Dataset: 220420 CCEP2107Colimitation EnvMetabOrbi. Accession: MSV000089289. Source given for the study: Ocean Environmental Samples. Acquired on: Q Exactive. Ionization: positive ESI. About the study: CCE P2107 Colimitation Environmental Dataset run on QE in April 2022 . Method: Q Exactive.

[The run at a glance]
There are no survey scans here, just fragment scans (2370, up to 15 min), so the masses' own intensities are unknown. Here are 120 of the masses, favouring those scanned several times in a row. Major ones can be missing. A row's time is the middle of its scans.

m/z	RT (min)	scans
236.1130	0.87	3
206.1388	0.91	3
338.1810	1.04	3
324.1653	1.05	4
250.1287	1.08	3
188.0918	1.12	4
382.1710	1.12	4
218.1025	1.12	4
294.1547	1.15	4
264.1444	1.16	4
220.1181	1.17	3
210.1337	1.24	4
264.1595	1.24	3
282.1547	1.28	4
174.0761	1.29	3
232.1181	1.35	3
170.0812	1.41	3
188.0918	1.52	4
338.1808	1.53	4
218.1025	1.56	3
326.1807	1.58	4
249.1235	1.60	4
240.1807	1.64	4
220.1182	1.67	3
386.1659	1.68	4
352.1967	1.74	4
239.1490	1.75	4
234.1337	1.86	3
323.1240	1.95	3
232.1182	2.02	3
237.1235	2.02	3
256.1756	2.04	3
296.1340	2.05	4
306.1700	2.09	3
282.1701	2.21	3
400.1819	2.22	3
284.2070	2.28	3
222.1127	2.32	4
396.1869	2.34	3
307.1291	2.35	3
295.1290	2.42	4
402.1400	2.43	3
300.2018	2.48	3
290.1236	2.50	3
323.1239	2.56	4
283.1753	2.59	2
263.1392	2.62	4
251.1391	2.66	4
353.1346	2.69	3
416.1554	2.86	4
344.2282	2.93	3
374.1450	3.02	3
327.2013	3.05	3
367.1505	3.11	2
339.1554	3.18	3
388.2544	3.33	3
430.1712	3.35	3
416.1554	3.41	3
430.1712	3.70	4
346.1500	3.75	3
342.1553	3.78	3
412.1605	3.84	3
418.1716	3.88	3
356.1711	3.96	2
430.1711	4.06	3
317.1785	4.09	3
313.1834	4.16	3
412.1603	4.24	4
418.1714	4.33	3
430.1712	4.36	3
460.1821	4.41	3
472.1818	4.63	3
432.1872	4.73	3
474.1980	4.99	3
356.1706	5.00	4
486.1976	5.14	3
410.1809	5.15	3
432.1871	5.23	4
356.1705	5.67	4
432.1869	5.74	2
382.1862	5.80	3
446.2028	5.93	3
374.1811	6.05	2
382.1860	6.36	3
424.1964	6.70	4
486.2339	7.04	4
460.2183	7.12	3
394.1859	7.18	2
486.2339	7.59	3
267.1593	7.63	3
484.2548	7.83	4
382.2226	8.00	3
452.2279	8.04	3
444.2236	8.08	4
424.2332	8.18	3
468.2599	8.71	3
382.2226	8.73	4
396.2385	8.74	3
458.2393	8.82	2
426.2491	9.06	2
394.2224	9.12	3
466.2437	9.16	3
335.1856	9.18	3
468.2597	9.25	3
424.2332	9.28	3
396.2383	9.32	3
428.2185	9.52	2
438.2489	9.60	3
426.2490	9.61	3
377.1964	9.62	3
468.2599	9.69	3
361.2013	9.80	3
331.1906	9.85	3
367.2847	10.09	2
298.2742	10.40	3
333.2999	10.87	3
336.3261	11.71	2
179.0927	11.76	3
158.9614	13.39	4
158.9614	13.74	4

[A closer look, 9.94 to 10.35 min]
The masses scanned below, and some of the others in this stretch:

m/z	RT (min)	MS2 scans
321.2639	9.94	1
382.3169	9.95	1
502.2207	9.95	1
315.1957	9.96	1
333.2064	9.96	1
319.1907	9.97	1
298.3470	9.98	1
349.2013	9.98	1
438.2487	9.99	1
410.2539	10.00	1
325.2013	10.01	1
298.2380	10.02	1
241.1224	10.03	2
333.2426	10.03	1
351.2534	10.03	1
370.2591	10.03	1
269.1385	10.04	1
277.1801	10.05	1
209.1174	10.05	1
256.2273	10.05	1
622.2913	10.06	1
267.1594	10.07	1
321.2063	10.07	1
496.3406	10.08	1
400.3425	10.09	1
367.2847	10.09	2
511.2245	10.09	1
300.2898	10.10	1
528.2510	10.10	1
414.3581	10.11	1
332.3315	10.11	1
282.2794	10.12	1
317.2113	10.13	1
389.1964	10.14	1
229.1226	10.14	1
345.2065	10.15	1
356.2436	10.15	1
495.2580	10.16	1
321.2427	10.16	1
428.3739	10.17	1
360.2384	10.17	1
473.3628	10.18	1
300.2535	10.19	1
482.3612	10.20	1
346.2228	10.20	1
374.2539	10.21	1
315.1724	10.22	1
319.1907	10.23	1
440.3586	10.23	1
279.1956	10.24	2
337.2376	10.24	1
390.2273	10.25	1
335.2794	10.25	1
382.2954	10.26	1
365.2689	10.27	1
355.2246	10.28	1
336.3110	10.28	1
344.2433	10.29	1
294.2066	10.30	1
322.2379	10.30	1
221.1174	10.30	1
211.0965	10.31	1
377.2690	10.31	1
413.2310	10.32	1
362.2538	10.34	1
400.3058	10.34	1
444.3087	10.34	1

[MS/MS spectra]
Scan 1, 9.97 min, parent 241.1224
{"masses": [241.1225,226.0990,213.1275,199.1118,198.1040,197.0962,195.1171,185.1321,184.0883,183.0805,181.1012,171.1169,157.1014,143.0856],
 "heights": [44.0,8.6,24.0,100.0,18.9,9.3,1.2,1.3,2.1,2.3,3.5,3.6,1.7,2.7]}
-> Composition C16H17O2+; not identified further.
Annotated peaks:
241.1225: C16H17O2+ precursor
213.1275: C15H17O+ (loss of CO)
199.1118: C14H15O+ (loss of C2H2O)
198.1040: C14H14O+•
197.0962: C14H13O+ (loss of C2H4O)

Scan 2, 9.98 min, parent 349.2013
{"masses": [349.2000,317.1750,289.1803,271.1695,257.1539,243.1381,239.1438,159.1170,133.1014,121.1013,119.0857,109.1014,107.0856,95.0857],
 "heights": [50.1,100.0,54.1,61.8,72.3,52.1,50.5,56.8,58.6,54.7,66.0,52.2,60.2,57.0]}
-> Composition C20H29O5+; not identified further.
Annotated peaks:
349.2000: C20H29O5+ precursor
317.1750: C19H25O4+ (loss of CH4O)
289.1803: C18H25O3+ (loss of C2H4O2)
271.1695: C18H23O2+ (loss of C2H6O3)
257.1539: C17H21O2+ (loss of C3H8O3)
243.1381: C16H19O2+
239.1438: C17H19O+
159.1170: C12H15+
133.1014: C10H13+
121.1013: C9H13+
119.0857: C9H11+
109.1014: C8H13+
107.0856: C8H11+
95.0857: C7H11+

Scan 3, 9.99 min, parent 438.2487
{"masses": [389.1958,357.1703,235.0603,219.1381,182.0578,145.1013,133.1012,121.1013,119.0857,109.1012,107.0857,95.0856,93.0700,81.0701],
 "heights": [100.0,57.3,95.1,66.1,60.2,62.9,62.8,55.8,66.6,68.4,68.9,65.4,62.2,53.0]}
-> C23H36NO7+; most likely C23H32O7 as [M+NH4]+. No structure assigned.
Annotated peaks:
389.1958: C22H29O6+
357.1703: C21H25O5+
235.0603: C12H11O5+
219.1381: C14H19O2+
182.0578: C9H10O4+•
145.1013: C11H13+
133.1012: C10H13+
121.1013: C9H13+
119.0857: C9H11+
109.1012: C8H13+
107.0857: C8H11+
95.0856: C7H11+
93.0700: C7H9+
81.0701: C6H9+

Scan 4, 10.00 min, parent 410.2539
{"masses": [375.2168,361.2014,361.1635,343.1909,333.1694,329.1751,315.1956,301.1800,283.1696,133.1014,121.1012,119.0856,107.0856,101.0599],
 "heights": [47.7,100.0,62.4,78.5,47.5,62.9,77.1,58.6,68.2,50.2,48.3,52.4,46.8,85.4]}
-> C22H36NO6+; most likely C22H32O6 as [M+NH4]+. No structure assigned.
Annotated peaks:
375.2168: C22H31O5+ (loss of H2O + NH3)
361.2014: C21H29O5+
343.1909: C21H27O4+
333.1694: C19H25O5+
329.1751: C20H25O4+
315.1956: C20H27O3+
301.1800: C19H25O3+
283.1696: C19H23O2+
133.1014: C10H13+
121.1012: C9H13+
119.0856: C9H11+
107.0856: C8H11+
101.0599: C5H9O2+

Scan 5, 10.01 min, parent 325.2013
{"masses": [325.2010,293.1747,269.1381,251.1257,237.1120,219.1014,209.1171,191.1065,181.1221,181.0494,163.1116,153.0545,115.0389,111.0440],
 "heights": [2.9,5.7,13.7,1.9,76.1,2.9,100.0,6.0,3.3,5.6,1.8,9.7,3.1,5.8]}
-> Tentative composition C18H29O5+.
Annotated peaks:
325.2010: C18H29O5+ precursor
293.1747: C17H25O4+ (loss of CH4O)
269.1381: C14H21O5+ (loss of C4H8)
237.1120: C13H17O4+ (loss of C5H12O)
209.1171: C12H17O3+
191.1065: C12H15O2+
181.0494: C9H9O4+
153.0545: C8H9O3+
111.0440: C6H7O2+

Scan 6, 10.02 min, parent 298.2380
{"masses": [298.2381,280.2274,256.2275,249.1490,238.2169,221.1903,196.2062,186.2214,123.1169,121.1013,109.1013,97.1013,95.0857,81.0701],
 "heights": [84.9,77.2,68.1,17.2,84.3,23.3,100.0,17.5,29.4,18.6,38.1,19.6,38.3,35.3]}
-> Composition C17H32NO3+; not identified further.
Annotated peaks:
298.2381: C17H32NO3+ precursor
280.2274: C17H30NO2+ (loss of H2O)
256.2275: C15H30NO2+ (loss of C2H2O)
238.2169: C15H28NO+ (loss of C2H4O2)
221.1903: C15H25O+ (loss of C2H7NO2)
196.2062: C13H26N+
186.2214: C12H28N+
123.1169: C9H15+
121.1013: C9H13+
109.1013: C8H13+
97.1013: C7H13+
95.0857: C7H11+
81.0701: C6H9+

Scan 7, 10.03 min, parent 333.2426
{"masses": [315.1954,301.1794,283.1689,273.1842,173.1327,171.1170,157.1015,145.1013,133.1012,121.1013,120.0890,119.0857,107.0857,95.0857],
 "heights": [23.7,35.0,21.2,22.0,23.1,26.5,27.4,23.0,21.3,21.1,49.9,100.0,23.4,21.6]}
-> Composition C21H33O3+; not identified further.
Annotated peaks:
173.1327: C13H17+
171.1170: C13H15+
157.1015: C12H13+
145.1013: C11H13+
133.1012: C10H13+
121.1013: C9H13+
119.0857: C9H11+
107.0857: C8H11+
95.0857: C7H11+
Structure candidates for C21H32O3 [M+H]+, most likely first:
21-Hydroxypregnenolone, CC12CCC(O)CC1=CCC1C2CCC2(C)C(C(=O)CO)CCC12 0.23
Androstenediol 3-acetate, CC(=O)OC1CCC2(C)C(=CCC3C2CCC2(C)C(O)CCC32)C1 0.06
CC12CCC(O)CC1=CCC1C2CCC2(C)C1CCC21OCCO1 0.05
none of these 0.66

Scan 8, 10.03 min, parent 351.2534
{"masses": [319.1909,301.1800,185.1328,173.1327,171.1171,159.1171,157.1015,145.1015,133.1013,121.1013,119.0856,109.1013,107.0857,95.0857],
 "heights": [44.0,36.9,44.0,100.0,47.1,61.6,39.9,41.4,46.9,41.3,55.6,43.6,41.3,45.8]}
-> C21H35O4+; most likely C21H34O4 as [M+H]+. No structure assigned.
Annotated peaks:
185.1328: C14H17+
173.1327: C13H17+
171.1171: C13H15+
159.1171: C12H15+
157.1015: C12H13+
145.1015: C11H13+
133.1013: C10H13+
121.1013: C9H13+
119.0856: C9H11+
109.1013: C8H13+
107.0857: C8H11+
95.0857: C7H11+

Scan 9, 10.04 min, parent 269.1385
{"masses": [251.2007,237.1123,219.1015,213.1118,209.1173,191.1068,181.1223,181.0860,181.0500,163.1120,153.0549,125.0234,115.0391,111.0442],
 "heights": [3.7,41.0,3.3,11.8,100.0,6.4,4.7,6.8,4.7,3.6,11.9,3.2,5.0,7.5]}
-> C14H21O5+; most likely C14H20O5 as [M+H]+. No structure assigned.
Annotated peaks:
237.1123: C13H17O4+ (loss of CH4O)
213.1118: C11H17O4+ (loss of C3H4O)
209.1173: C12H17O3+ (loss of C2H4O2)
191.1068: C12H15O2+ (loss of C2H6O3)
181.1223: C11H17O2+ (loss of C3H4O3)
181.0860: C10H13O3+ (loss of C4H8O2)
181.0500: C9H9O4+ (loss of C5H12O)
153.0549: C8H9O3+
115.0391: C5H7O3+
111.0442: C6H7O2+
Structure candidates for C14H20O5 [M+H]+, most likely first:
methyl 5-(4,4-dimethyl-2,6-dioxocyclohexyl)-5-oxopentanoate, COC(=O)CCCC(=O)C1C(=O)CC(C)(C)CC1=O 0.17
COC(=O)CC1CCOC(=O)C12CC(C)(C)CC2=O 0.12
COC(=O)CCC(O)=C1C(=O)CC(C)(C)C(C)C1=O (in silico) 0.04
none of these 0.67

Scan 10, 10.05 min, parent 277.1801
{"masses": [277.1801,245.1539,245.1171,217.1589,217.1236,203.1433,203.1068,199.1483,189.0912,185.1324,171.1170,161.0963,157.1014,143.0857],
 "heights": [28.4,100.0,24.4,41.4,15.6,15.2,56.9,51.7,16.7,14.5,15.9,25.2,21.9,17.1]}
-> Composition C17H25O3+; not identified further.
Annotated peaks:
277.1801: C17H25O3+ precursor
245.1539: C16H21O2+ (loss of CH4O)
217.1589: C15H21O+ (loss of C2H4O2)
203.1433: C14H19O+ (loss of C3H6O2)
203.1068: C13H15O2+ (loss of C4H10O)
199.1483: C15H19+ (loss of C2H6O3)
189.0912: C12H13O2+ (loss of C5H12O)
185.1324: C14H17+ (loss of C3H8O3)
171.1170: C13H15+
161.0963: C11H13O+
157.1014: C12H13+
143.0857: C11H11+

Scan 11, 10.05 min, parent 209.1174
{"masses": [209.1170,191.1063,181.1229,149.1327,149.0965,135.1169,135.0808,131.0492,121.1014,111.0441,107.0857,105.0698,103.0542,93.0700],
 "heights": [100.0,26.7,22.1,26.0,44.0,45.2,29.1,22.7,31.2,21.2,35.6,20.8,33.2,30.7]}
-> Composition C12H17O3+; not identified further.
Annotated peaks:
209.1170: C12H17O3+ precursor
191.1063: C12H15O2+ (loss of H2O)
181.1229: C11H17O2+ (loss of CO)
149.0965: C10H13O+ (loss of C2H4O2)
135.1169: C10H15+ (loss of C2H2O3)
135.0808: C9H11O+ (loss of C3H6O2)
131.0492: C9H7O+
121.1014: C9H13+ (loss of C3H4O3)
111.0441: C6H7O2+ (loss of C6H10O)
107.0857: C8H11+
105.0698: C8H9+
103.0542: C8H7+
93.0700: C7H9+

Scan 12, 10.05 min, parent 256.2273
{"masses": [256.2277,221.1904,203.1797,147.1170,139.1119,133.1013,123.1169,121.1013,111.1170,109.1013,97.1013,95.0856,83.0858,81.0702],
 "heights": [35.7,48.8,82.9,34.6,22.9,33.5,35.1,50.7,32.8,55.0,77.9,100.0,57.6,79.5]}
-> Composition C15H30NO2+; not identified further.
Annotated peaks:
256.2277: C15H30NO2+ precursor
221.1904: C15H25O+ (loss of H2O + NH3)
203.1797: C15H23+ (loss of 2 H2O + NH3)
139.1119: C9H15O+
133.1013: C10H13+
123.1169: C9H15+
121.1013: C9H13+
111.1170: C8H15+
109.1013: C8H13+
97.1013: C7H13+
95.0856: C7H11+
83.0858: C6H11+
81.0702: C6H9+

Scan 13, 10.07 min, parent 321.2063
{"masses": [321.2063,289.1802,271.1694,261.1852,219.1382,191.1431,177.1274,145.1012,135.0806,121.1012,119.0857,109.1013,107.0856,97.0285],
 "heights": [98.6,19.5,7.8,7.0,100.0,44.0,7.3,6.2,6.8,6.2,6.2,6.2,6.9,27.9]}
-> Composition C19H29O4+; not identified further.
Annotated peaks:
321.2063: C19H29O4+ precursor
289.1802: C18H25O3+ (loss of CH4O)
271.1694: C18H23O2+
261.1852: C17H25O2+ (loss of C2H4O2)
219.1382: C14H19O2+
191.1431: C13H19O+
177.1274: C12H17O+
145.1012: C11H13+
135.0806: C9H11O+
121.1012: C9H13+
119.0857: C9H11+
109.1013: C8H13+
107.0856: C8H11+
97.0285: C5H5O2+

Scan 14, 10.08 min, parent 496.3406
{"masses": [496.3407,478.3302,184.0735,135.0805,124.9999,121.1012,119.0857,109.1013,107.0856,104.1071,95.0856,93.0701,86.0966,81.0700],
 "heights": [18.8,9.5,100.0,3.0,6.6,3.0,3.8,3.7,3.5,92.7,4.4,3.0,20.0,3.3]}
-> Level 3: LPC 16:0 | C24H50NO7P | [M+H]+. Branching and the place of the chain on the backbone are not determined.
Annotated peaks:
496.3407: C24H51NO7P+ precursor
478.3302: C24H49NO6P+ (loss of H2O)
184.0735: C5H15NO4P+
124.9999: C2H6O4P+
104.1071: C5H14NO+
95.0856: C7H11+
86.0966: C5H12N+

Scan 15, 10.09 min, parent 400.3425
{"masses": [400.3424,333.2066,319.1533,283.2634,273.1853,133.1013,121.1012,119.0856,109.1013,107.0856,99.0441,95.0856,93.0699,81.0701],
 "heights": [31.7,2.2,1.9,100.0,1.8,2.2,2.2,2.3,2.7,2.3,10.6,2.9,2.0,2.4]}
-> Composition C23H46NO4+; not identified further.
Annotated peaks:
400.3424: C23H46NO4+ precursor
283.2634: C18H35O2+
99.0441: C5H7O2+

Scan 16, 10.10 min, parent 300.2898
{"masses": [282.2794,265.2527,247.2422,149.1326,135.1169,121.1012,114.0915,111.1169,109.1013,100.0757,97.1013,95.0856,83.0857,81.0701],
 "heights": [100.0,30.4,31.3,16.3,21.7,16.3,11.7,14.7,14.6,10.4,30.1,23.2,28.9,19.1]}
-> Composition C18H38NO2+; not identified further.
Annotated peaks:
282.2794: C18H36NO+ (loss of H2O)
265.2527: C18H33O+ (loss of H2O + NH3)
247.2422: C18H31+ (loss of 2 H2O + NH3)
149.1326: C11H17+
135.1169: C10H15+
121.1012: C9H13+
114.0915: C6H12NO+
111.1169: C8H15+
109.1013: C8H13+
100.0757: C5H10NO+
97.1013: C7H13+
95.0856: C7H11+
83.0857: C6H11+
81.0701: C6H9+

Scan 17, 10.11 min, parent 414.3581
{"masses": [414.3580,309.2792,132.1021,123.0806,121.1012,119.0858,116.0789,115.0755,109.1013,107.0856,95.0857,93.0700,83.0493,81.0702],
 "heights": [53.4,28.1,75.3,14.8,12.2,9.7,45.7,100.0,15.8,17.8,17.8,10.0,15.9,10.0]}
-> Composition C24H48NO4+; not identified further.
Annotated peaks:
414.3580: C24H48NO4+ precursor
309.2792: C20H37O2+
132.1021: C6H14NO2+
123.0806: C8H11O+
121.1012: C9H13+
119.0858: C9H11+
115.0755: C6H11O2+
109.1013: C8H13+
107.0856: C8H11+
95.0857: C7H11+
93.0700: C7H9+
83.0493: C5H7O+
81.0702: C6H9+

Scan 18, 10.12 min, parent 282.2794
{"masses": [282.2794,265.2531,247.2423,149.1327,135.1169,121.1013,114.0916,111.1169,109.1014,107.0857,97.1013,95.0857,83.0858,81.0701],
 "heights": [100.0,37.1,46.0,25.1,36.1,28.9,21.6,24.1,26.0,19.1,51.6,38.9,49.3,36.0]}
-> Composition C18H36NO+; not identified further.
Annotated peaks:
282.2794: C18H36NO+ precursor
265.2531: C18H33O+ (loss of NH3)
247.2423: C18H31+ (loss of H2O + NH3)
149.1327: C11H17+
135.1169: C10H15+
121.1013: C9H13+
114.0916: C6H12NO+
111.1169: C8H15+
109.1014: C8H13+
107.0857: C8H11+
97.1013: C7H13+
95.0857: C7H11+
83.0858: C6H11+
81.0701: C6H9+

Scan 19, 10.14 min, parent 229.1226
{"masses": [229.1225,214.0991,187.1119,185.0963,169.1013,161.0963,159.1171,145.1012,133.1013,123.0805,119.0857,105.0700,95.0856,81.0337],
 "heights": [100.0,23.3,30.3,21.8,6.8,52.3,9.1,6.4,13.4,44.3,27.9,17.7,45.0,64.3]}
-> Composition C15H17O2+; not identified further.
Annotated peaks:
229.1225: C15H17O2+ precursor
214.0991: C14H14O2+•
187.1119: C13H15O+ (loss of C2H2O)
185.0963: C13H13O+ (loss of C2H4O)
169.1013: C13H13+ (loss of C2H4O2)
161.0963: C11H13O+ (loss of C4H4O)
159.1171: C12H15+ (loss of C3H2O2)
145.1012: C11H13+ (loss of C4H4O2)
133.1013: C10H13+ (loss of C5H4O2)
123.0805: C8H11O+
119.0857: C9H11+
105.0700: C8H9+
95.0856: C7H11+
81.0337: C5H5O+

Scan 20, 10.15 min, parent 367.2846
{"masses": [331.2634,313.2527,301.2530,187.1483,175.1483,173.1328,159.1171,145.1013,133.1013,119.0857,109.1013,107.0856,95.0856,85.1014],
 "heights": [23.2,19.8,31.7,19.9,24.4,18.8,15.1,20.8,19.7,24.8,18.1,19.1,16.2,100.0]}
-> Composition C22H39O4+; not identified further.
Annotated peaks:
331.2634: C22H35O2+ (loss of 2 H2O)
313.2527: C22H33O+ (loss of 3 H2O)
301.2530: C21H33O+
187.1483: C14H19+
175.1483: C13H19+
173.1328: C13H17+
159.1171: C12H15+
145.1013: C11H13+
133.1013: C10H13+
119.0857: C9H11+
109.1013: C8H13+
107.0856: C8H11+
95.0856: C7H11+
85.1014: C6H13+

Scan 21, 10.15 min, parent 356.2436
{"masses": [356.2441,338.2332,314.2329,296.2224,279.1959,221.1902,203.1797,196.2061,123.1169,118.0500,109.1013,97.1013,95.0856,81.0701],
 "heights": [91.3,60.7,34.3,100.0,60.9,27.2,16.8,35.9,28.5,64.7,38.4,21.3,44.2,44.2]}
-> Composition C19H34NO5+; not identified further.
Annotated peaks:
356.2441: C19H34NO5+ precursor
338.2332: C19H32NO4+ (loss of H2O)
314.2329: C17H32NO4+ (loss of C2H2O)
296.2224: C17H30NO3+ (loss of C2H4O2)
279.1959: C17H27O3+ (loss of C2H7NO2)
221.1902: C15H25O+
203.1797: C15H23+
196.2061: C13H26N+
123.1169: C9H15+
118.0500: C4H8NO3+
109.1013: C8H13+
97.1013: C7H13+
95.0856: C7H11+
81.0701: C6H9+

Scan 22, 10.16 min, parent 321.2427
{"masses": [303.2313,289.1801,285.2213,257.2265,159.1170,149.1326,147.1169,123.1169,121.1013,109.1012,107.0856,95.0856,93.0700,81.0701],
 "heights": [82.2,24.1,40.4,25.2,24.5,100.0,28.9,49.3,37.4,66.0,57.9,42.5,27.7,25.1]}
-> C20H33O3+; most likely C20H32O3 as [M+H]+. No structure assigned.
Annotated peaks:
303.2313: C20H31O2+ (loss of H2O)
285.2213: C20H29O+ (loss of 2 H2O)
257.2265: C19H29+ (loss of CH2O2 + H2O)
159.1170: C12H15+
149.1326: C11H17+
147.1169: C11H15+
123.1169: C9H15+
121.1013: C9H13+
109.1012: C8H13+
107.0856: C8H11+
95.0856: C7H11+
93.0700: C7H9+
81.0701: C6H9+

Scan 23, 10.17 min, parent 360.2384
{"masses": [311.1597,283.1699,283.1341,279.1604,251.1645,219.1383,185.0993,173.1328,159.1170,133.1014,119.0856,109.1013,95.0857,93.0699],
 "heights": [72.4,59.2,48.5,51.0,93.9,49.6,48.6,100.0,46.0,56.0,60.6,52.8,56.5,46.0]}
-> C18H34NO6+; most likely C18H30O6 as [M+NH4]+. No structure assigned.
Annotated peaks:
251.1645: C15H23O3+
173.1328: C13H17+
159.1170: C12H15+
133.1014: C10H13+
119.0856: C9H11+
109.1013: C8H13+
95.0857: C7H11+
93.0699: C7H9+

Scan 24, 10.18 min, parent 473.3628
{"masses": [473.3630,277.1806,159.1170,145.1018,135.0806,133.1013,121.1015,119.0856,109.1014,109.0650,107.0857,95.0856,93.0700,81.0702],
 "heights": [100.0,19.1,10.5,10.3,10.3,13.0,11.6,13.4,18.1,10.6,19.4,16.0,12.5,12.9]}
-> Composition C30H49O4+; not identified further.
Annotated peaks:
473.3630: C30H49O4+ precursor
277.1806: C17H25O3+
159.1170: C12H15+
145.1018: C11H13+
135.0806: C9H11O+
133.1013: C10H13+
121.1015: C9H13+
119.0856: C9H11+
109.1014: C8H13+
109.0650: C7H9O+
107.0857: C8H11+
95.0856: C7H11+
93.0700: C7H9+
81.0702: C6H9+

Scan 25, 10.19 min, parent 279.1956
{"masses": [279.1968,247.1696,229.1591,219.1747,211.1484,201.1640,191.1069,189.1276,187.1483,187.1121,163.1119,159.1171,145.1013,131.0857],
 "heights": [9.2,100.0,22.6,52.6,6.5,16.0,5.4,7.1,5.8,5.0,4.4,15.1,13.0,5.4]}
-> Composition C17H27O3+; not identified further.
Annotated peaks:
279.1968: C17H27O3+ precursor
247.1696: C16H23O2+ (loss of CH4O)
229.1591: C16H21O+
219.1747: C15H23O+ (loss of C2H4O2)
211.1484: C16H19+
201.1640: C15H21+ (loss of C2H6O3)
191.1069: C12H15O2+ (loss of C5H12O)
189.1276: C13H17O+ (loss of C4H10O2)
187.1483: C14H19+ (loss of C3H8O3)
163.1119: C11H15O+
159.1171: C12H15+
145.1013: C11H13+
131.0857: C10H11+

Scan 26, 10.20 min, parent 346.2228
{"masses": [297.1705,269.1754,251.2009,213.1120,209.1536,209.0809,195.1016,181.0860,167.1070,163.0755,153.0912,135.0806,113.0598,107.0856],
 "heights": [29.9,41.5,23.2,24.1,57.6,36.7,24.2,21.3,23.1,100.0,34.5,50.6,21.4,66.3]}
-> C17H32NO6+; most likely C17H28O6 as [M+NH4]+. No structure assigned.
Annotated peaks:
297.1705: C16H25O5+
269.1754: C15H25O4+ (loss of C2H7NO2)
251.2009: C16H27O2+ (loss of CH5NO4)
213.1120: C11H17O4+
209.1536: C13H21O2+
181.0860: C10H13O3+
167.1070: C10H15O2+
163.0755: C10H11O2+
153.0912: C9H13O2+
135.0806: C9H11O+
113.0598: C6H9O2+
107.0856: C8H11+

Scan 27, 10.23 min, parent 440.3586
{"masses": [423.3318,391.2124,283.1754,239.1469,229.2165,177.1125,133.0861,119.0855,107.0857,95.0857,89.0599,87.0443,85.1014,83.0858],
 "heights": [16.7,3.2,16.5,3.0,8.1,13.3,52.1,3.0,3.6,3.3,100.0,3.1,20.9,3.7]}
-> C22H50NO7+; most likely C22H46O7 as [M+NH4]+. No structure assigned.
Annotated peaks:
423.3318: C22H47O7+ (loss of NH3)
283.1754: C12H27O7+
229.2165: C14H29O2+
177.1125: C8H17O4+
133.0861: C6H13O3+
89.0599: C4H9O2+
85.1014: C6H13+
Structure candidates for C22H46O7 [M+NH4]+, most likely first:
CCCCCCCCCCOCCOCCOCCOCCOCCOCCO 0.44
CC(C)CCCCCCCOCCOCCOCCOCCOCCOCCO 0.05
none of these 0.51

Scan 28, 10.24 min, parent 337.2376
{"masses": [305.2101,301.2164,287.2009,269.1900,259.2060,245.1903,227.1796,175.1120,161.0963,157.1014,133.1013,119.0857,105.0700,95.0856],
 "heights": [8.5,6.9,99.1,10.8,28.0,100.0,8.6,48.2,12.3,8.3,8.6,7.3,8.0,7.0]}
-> Composition C20H33O4+; not identified further.
Annotated peaks:
301.2164: C20H29O2+ (loss of 2 H2O)
287.2009: C19H27O2+
269.1900: C19H25O+
259.2060: C18H27O+ (loss of C2H6O3)
245.1903: C17H25O+ (loss of C3H8O3)
227.1796: C17H23+
175.1120: C12H15O+
161.0963: C11H13O+
157.1014: C12H13+
133.1013: C10H13+
119.0857: C9H11+
105.0700: C8H9+
95.0856: C7H11+

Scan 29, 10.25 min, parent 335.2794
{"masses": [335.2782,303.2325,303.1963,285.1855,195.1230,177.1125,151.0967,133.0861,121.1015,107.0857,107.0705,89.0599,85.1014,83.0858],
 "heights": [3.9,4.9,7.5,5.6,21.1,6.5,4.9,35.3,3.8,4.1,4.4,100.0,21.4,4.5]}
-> C18H39O5+; most likely C18H38O5 as [M+H]+. No structure assigned. Class: Organooxygen compounds.
Annotated peaks:
335.2782: C18H39O5+ precursor
195.1230: C8H19O5+
151.0967: C6H15O4+
107.0857: C8H11+
107.0705: C4H11O3+
85.1014: C6H13+
83.0858: C6H11+

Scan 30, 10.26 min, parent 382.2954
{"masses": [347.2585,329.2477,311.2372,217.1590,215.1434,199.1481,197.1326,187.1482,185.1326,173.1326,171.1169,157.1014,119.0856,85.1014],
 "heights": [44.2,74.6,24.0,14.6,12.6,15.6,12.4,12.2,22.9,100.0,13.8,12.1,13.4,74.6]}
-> Composition C22H40NO4+; not identified further.
Annotated peaks:
347.2585: C22H35O3+ (loss of H2O + NH3)
329.2477: C22H33O2+ (loss of 2 H2O + NH3)
311.2372: C22H31O+
199.1481: C15H19+
197.1326: C15H17+
187.1482: C14H19+
185.1326: C14H17+
173.1326: C13H17+
171.1169: C13H15+
157.1014: C12H13+
119.0856: C9H11+
85.1014: C6H13+

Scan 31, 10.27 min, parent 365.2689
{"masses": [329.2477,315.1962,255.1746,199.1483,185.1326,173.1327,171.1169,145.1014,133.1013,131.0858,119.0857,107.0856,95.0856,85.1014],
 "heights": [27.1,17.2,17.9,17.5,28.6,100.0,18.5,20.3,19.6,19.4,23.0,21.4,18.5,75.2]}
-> Composition C22H37O4+; not identified further.
Annotated peaks:
329.2477: C22H33O2+ (loss of 2 H2O)
199.1483: C15H19+
185.1326: C14H17+
173.1327: C13H17+
171.1169: C13H15+
145.1014: C11H13+
133.1013: C10H13+
131.0858: C10H11+
119.0857: C9H11+
107.0856: C8H11+
95.0856: C7H11+
85.1014: C6H13+

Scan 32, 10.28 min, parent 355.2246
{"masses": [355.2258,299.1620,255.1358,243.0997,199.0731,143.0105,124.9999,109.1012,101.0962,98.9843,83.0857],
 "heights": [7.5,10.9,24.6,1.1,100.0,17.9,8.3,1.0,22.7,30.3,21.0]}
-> C16H36O6P+; most likely C16H35O6P as [M+H]+. No structure assigned. Class: Organic phosphoric acids and derivatives.
Annotated peaks:
355.2258: C16H36O6P+ precursor
299.1620: C12H28O6P+ (loss of C4H8)
255.1358: C10H24O5P+
199.0731: C6H16O5P+
143.0105: C2H8O5P+
124.9999: C2H6O4P+
101.0962: C6H13O+
98.9843: H4O4P+
83.0857: C6H11+
Structure candidates for C16H35O6P [M+H]+, most likely first:
CCCCOCCOP(=O)(OCCCC)OCCOCCCC (in silico) 0.22
none of these 0.78

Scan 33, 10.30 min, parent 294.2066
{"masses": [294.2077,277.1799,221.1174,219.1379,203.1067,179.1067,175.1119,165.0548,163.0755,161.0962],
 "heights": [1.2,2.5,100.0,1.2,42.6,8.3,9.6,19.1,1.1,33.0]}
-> Composition C17H28NO3+; not identified further.
Annotated peaks:
294.2077: C17H28NO3+ precursor
221.1174: C13H17O3+ (loss of C4H11N)
179.1067: C11H15O2+
175.1119: C12H15O+
165.0548: C9H9O3+
161.0962: C11H13O+

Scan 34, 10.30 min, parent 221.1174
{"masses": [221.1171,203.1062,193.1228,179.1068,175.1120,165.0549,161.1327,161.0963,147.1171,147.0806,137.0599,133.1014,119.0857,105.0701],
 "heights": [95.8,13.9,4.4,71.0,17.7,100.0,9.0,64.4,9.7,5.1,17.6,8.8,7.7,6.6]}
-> Composition C13H17O3+; not identified further.
Annotated peaks:
221.1171: C13H17O3+ precursor
203.1062: C13H15O2+ (loss of H2O)
193.1228: C12H17O2+ (loss of CO)
179.1068: C11H15O2+ (loss of C2H2O)
175.1120: C12H15O+ (loss of CH2O2)
165.0549: C9H9O3+ (loss of C4H8)
161.0963: C11H13O+ (loss of C2H4O2)
147.1171: C11H15+ (loss of C2H2O3)
147.0806: C10H11O+ (loss of C3H6O2)
137.0599: C8H9O2+ (loss of C5H8O)
133.1014: C10H13+ (loss of C3H4O3)
119.0857: C9H11+
105.0701: C8H9+

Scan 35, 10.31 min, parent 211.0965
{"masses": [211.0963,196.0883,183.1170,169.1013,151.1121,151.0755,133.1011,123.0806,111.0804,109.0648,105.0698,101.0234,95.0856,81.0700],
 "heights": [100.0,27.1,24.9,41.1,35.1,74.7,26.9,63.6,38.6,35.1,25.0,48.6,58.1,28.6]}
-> Composition C11H15O4+; not identified further.
Annotated peaks:
211.0963: C11H15O4+ precursor
151.0755: C9H11O2+ (loss of C2H4O2)
133.1011: C10H13+ (loss of CH2O4)
123.0806: C8H11O+ (loss of C3H4O3)
111.0804: C7H11O+
109.0648: C7H9O+
105.0698: C8H9+
101.0234: C4H5O3+
95.0856: C7H11+
81.0700: C6H9+

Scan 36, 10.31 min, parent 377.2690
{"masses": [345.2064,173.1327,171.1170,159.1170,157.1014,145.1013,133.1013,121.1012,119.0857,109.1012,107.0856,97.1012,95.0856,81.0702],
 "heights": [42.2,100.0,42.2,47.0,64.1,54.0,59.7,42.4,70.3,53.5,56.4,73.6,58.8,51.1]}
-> C23H37O4+; most likely C23H36O4 as [M+H]+. No structure assigned.
Annotated peaks:
173.1327: C13H17+
171.1170: C13H15+
159.1170: C12H15+
157.1014: C12H13+
145.1013: C11H13+
133.1013: C10H13+
121.1012: C9H13+
119.0857: C9H11+
109.1012: C8H13+
107.0856: C8H11+
97.1012: C7H13+
95.0856: C7H11+
81.0702: C6H9+

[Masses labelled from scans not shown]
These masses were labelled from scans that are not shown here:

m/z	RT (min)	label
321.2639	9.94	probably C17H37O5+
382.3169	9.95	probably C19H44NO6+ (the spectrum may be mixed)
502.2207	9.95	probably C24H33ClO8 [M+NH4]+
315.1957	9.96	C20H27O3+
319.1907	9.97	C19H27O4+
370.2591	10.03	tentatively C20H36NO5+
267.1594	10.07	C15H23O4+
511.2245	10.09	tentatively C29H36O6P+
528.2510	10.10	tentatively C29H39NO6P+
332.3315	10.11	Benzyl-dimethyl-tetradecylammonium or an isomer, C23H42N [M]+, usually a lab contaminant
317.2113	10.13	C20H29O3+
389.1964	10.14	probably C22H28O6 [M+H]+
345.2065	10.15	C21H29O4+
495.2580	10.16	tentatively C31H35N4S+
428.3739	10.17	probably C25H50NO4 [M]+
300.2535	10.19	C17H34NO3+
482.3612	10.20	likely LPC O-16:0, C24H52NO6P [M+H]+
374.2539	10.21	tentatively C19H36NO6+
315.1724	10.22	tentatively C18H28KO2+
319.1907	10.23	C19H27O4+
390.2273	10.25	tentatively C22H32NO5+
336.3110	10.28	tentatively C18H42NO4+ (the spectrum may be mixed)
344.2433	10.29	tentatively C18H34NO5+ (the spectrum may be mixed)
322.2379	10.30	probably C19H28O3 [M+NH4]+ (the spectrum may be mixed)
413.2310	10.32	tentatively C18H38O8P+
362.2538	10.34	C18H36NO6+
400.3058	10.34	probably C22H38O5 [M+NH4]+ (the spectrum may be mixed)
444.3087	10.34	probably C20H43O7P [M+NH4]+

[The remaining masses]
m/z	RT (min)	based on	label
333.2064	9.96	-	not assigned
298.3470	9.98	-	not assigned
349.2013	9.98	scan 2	C20H29O5+
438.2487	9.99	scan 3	probably C23H32O7 [M+NH4]+
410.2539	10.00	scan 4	probably C22H32O6 [M+NH4]+
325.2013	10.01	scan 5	tentatively C18H29O5+
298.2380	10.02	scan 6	C17H32NO3+
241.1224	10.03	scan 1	C16H17O2+
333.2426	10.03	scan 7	C21H33O3+
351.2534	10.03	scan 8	probably C21H34O4 [M+H]+
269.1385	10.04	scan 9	probably C14H20O5 [M+H]+
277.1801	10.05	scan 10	C17H25O3+
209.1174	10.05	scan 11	C12H17O3+
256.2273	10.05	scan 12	C15H30NO2+
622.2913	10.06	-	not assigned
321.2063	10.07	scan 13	C19H29O4+
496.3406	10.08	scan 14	LPC 16:0, C24H50NO7P [M+H]+
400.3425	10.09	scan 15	C23H46NO4+
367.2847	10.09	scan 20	C22H39O4+
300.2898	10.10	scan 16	C18H38NO2+
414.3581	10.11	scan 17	C24H48NO4+
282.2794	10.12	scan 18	C18H36NO+
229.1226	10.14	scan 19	C15H17O2+
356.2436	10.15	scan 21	C19H34NO5+
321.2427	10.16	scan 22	probably C20H32O3 [M+H]+
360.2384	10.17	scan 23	probably C18H30O6 [M+NH4]+
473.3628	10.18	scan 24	C30H49O4+
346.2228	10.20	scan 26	probably C17H28O6 [M+NH4]+
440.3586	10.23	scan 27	probably C22H46O7 [M+NH4]+
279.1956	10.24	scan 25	C17H27O3+
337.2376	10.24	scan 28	C20H33O4+
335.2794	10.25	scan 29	probably C18H38O5 [M+H]+
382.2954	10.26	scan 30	C22H40NO4+
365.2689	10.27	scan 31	C22H37O4+
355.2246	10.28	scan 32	probably C16H35O6P [M+H]+
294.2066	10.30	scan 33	C17H28NO3+
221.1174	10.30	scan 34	C13H17O3+
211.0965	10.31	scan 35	C11H15O4+
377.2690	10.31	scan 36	probably C23H36O4 [M+H]+